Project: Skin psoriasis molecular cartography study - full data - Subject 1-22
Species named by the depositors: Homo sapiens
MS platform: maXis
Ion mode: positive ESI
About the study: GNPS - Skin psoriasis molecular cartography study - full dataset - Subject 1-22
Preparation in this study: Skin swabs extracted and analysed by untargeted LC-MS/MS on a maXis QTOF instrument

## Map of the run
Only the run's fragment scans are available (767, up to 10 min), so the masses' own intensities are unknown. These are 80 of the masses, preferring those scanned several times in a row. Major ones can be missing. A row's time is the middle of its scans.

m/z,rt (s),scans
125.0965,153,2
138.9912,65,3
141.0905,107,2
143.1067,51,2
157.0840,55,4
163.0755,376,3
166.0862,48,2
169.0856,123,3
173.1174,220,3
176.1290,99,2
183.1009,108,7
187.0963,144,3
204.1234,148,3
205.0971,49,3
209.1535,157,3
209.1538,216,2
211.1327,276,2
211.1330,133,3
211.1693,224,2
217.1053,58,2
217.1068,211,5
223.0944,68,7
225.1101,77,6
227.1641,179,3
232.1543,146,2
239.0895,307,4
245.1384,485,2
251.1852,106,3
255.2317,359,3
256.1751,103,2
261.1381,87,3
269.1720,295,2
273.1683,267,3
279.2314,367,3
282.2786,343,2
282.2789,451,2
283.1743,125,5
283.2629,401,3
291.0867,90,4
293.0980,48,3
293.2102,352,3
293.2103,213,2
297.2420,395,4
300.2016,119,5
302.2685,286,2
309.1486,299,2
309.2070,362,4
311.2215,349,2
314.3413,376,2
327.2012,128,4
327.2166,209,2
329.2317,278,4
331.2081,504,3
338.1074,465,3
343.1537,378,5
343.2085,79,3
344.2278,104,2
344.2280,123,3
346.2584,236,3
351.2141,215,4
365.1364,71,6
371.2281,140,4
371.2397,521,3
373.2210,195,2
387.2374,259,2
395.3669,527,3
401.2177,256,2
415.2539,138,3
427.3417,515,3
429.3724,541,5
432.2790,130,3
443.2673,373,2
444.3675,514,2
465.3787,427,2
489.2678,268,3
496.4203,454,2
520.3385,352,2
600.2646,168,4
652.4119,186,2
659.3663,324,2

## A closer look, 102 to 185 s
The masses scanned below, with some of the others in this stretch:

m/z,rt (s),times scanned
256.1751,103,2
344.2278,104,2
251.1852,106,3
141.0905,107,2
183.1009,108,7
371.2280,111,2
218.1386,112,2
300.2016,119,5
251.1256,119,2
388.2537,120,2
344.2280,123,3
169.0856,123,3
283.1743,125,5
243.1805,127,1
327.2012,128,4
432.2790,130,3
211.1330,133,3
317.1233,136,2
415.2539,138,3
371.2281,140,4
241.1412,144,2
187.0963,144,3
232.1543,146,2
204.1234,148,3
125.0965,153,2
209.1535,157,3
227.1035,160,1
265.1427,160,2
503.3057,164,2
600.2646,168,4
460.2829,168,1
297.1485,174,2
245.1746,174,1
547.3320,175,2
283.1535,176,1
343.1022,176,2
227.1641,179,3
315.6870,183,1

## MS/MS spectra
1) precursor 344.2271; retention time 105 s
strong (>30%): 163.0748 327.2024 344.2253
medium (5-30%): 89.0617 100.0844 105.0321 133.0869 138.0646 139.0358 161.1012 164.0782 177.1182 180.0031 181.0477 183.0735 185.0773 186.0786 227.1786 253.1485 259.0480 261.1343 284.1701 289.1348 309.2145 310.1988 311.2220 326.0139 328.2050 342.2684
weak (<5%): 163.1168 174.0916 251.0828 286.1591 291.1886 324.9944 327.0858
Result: [M+NH4]+ of C14H30O8; best candidate, uncertain: heptaethylene glycol, OCCOCCOCCOCCOCCOCCOCCO. Confidence 0.58.
Structure candidates for C14H30O8 [M+NH4]+, most likely first:
  58% heptaethylene glycol, OCCOCCOCCOCCOCCOCCOCCO
  42% other
Annotated peaks:
  m/z 344.2253 C14H34NO8+ (precursor)
  m/z 327.2024 C14H31O8+ loss of NH3
  m/z 284.1701 C11H26NO7+ loss of C3H8O
  m/z 174.0916 C11H12NO+
  m/z 163.0748 C10H11O2+
  m/z 133.0869 C6H13O3+

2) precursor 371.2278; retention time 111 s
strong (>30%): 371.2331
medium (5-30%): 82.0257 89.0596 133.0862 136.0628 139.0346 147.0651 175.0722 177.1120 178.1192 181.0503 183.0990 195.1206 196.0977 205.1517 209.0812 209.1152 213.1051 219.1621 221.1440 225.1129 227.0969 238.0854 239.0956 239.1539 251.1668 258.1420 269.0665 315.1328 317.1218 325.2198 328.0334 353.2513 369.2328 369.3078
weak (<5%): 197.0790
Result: Small ions: 133.0862 C6H13O3+, 89.0596 C4H9O2+. Often a marker: 133.0862 (polyethylene glycol unit), 89.0596 (polyethylene glycol unit); isomers are possible. Formula candidates: C16H35O9+ 0.14; C17H31N4O5+ 0.09.

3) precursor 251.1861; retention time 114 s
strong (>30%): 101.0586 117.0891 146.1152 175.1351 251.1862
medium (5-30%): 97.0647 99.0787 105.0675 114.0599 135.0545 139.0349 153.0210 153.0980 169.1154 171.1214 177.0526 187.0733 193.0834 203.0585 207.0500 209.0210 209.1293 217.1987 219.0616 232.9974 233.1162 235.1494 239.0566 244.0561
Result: Precursor loses H2S to 217.1987.

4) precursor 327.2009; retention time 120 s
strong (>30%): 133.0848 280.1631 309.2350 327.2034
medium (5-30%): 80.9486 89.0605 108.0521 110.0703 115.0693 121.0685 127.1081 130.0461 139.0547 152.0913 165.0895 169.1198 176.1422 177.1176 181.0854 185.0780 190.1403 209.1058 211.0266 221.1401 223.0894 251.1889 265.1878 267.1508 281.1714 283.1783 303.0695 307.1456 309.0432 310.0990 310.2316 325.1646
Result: Best ion formula, uncertain: C14H31O8+.

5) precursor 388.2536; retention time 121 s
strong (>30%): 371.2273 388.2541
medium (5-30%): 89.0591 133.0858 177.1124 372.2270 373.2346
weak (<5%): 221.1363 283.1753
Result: [M+NH4]+ of C16H34O9, probably Octaethylene glycol, OCCOCCOCCOCCOCCOCCOCCOCCO. Confidence 0.88.
Structure candidates for C16H34O9 [M+NH4]+, most likely first:
  88% Octaethylene glycol, OCCOCCOCCOCCOCCOCCOCCOCCO
  12% other
Annotated peaks:
  m/z 388.2541 C16H38NO9+ (precursor)
  m/z 371.2273 C16H35O9+ loss of NH3
  m/z 177.1124 C8H17O4+ from *CCOCCOCCOCCO
  m/z 133.0858 C6H13O3+ from *CCOCCOCCO
  m/z 89.0591 C4H9O2+ from *CCOCCO

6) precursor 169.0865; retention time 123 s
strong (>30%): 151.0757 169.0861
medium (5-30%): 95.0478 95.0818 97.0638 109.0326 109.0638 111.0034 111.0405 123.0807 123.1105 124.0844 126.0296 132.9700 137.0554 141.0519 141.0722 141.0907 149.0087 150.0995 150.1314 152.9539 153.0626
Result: The ion is C9H13O3+. This scan alone may not settle the call.

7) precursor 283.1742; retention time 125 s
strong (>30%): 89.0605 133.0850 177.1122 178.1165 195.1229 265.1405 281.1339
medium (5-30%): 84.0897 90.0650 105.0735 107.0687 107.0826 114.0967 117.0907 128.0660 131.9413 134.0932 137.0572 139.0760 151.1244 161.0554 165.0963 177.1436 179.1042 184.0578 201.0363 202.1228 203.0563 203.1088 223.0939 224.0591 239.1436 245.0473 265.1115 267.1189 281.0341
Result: [M+H]+ of C12H26O7; best candidate, uncertain: Hexaethylene glycol, OCCOCCOCCOCCOCCOCCO.

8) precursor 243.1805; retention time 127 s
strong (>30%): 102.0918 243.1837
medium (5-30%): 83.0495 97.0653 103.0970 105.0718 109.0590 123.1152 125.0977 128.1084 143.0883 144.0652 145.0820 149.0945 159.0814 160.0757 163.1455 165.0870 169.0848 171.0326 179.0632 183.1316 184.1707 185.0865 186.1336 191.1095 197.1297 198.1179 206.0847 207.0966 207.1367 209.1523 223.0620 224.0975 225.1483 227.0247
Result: Small ions: 102.0918 C5H12NO+.

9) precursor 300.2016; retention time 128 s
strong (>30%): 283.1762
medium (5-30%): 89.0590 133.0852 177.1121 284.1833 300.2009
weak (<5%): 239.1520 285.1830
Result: Best ion formula, uncertain: C12H30NO7+. Another ion of the same compound would help confirm this. Confidence 0.73.
Annotated peaks:
  m/z 300.2009 C12H30NO7+ (precursor)
  m/z 283.1762 C12H27O7+ loss of NH3
  m/z 133.0852 C6H13O3+
  m/z 89.0590 C4H9O2+

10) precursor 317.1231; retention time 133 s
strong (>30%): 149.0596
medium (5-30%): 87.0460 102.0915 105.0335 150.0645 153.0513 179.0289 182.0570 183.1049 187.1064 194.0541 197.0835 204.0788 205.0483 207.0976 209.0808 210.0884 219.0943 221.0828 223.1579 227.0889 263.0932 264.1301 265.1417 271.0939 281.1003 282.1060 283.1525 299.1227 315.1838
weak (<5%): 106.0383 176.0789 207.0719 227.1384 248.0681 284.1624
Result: Likely formula C14H20O8 ([M+H]+, ion C14H21O8+). This scan alone may not settle the call. Confidence 0.87.
Annotated peaks:
  m/z 209.0808 C11H13O4+
  m/z 182.0570 C9H10O4+•
  m/z 149.0596 C9H9O2+
  m/z 105.0335 C7H5O+

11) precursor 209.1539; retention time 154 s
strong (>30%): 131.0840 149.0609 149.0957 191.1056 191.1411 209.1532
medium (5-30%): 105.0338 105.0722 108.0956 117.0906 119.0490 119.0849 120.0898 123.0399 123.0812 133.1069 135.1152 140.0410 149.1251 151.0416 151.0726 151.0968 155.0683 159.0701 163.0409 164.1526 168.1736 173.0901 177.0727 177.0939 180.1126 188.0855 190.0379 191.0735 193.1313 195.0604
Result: The ion is C13H21O2+. This scan alone may not settle the call. Some main peaks are unassigned, so the spectrum may be mixed.

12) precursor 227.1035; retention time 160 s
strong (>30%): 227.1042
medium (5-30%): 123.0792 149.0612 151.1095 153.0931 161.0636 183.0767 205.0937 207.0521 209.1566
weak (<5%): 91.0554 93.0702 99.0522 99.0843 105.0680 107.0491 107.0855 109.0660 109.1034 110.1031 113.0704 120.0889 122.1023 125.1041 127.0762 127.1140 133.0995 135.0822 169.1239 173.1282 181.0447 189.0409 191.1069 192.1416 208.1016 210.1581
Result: Small ions: 113.0704 C5H9N2O+, 107.0855 C8H11+, 107.0491 C7H7O+, 93.0702 C7H9+.

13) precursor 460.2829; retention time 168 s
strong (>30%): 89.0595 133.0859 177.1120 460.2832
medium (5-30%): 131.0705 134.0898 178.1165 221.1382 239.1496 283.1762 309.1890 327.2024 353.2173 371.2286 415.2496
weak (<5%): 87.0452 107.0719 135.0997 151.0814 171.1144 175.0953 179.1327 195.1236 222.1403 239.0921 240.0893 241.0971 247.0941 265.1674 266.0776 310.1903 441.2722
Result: [M+H]+ of C20H42O11, probably decaethylene glycol, OCCOCCOCCOCCOCCOCCOCCOCCOCCOCCO. What was isolated is the M+1 isotope of that ion. Confidence 0.71.

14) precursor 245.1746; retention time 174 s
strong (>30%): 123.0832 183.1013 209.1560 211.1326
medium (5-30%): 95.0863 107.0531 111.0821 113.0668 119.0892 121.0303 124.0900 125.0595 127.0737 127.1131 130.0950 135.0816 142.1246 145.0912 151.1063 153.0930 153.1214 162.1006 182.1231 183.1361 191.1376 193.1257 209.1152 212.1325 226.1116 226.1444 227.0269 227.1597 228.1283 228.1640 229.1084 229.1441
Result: The ion is C13H25O4+.

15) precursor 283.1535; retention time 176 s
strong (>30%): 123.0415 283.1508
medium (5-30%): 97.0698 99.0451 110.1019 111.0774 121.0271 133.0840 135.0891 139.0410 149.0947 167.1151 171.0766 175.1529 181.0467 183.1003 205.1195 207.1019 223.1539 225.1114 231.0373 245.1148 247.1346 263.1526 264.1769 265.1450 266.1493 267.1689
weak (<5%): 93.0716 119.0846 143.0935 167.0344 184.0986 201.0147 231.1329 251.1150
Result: Unassigned.

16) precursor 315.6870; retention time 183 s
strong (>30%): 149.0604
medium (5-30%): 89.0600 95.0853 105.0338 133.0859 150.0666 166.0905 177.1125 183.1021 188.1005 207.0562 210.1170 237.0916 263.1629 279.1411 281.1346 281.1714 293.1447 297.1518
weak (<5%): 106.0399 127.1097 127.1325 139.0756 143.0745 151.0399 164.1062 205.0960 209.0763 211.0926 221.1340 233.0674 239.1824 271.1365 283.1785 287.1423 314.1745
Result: Small ions: 95.0853 C7H11+, 89.0600 C4H9O2+.

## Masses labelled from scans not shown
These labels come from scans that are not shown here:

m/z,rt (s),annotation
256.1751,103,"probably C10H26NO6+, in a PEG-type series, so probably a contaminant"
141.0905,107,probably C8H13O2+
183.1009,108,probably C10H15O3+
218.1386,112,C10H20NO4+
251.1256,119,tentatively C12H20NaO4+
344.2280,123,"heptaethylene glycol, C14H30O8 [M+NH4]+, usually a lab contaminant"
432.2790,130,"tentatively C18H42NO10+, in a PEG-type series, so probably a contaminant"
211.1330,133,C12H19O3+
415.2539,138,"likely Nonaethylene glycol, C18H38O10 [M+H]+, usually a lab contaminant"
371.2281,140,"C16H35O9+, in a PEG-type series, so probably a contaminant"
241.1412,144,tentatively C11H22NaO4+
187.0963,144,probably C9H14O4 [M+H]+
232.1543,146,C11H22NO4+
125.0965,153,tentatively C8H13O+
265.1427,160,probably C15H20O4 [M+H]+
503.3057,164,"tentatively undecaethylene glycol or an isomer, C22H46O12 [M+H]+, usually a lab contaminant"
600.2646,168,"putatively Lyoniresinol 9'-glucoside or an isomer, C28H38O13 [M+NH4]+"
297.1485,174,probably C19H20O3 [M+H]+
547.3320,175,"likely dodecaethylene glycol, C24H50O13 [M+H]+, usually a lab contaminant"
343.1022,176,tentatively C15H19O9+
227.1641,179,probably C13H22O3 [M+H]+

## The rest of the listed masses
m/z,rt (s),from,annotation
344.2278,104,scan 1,"tentatively heptaethylene glycol, C14H30O8 [M+NH4]+, usually a lab contaminant"
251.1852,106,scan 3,unassigned
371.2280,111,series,"likely an ethoxylated polymer, one of a series with steps of C2H4O"
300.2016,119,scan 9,"tentatively C12H30NO7+, in a PEG-type series, so probably a contaminant"
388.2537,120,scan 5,"likely Octaethylene glycol, C16H34O9 [M+NH4]+, usually a lab contaminant"
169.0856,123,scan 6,probably C9H13O3+
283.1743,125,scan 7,"tentatively Hexaethylene glycol, C12H26O7 [M+H]+, usually a lab contaminant"
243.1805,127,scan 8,unassigned
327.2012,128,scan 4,"tentatively C14H31O8+, in a PEG-type series, so probably a contaminant"
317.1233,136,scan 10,probably C14H20O8 [M+H]+
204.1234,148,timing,probably [M+NH4]+ of the molecule that gives 187.0963 (C9H14O4)
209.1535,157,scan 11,probably C13H21O2+ (the spectrum may be mixed)
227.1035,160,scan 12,unassigned
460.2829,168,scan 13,perhaps an isotope peak of C20H43O11+
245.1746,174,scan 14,probably C13H25O4+
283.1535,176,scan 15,unassigned
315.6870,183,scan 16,unassigned

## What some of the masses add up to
- At 144 s, 2 masses probably come from one molecule, C9H14O4: 187.0963 [M+H]+ and 204.1234 [M+NH4]+.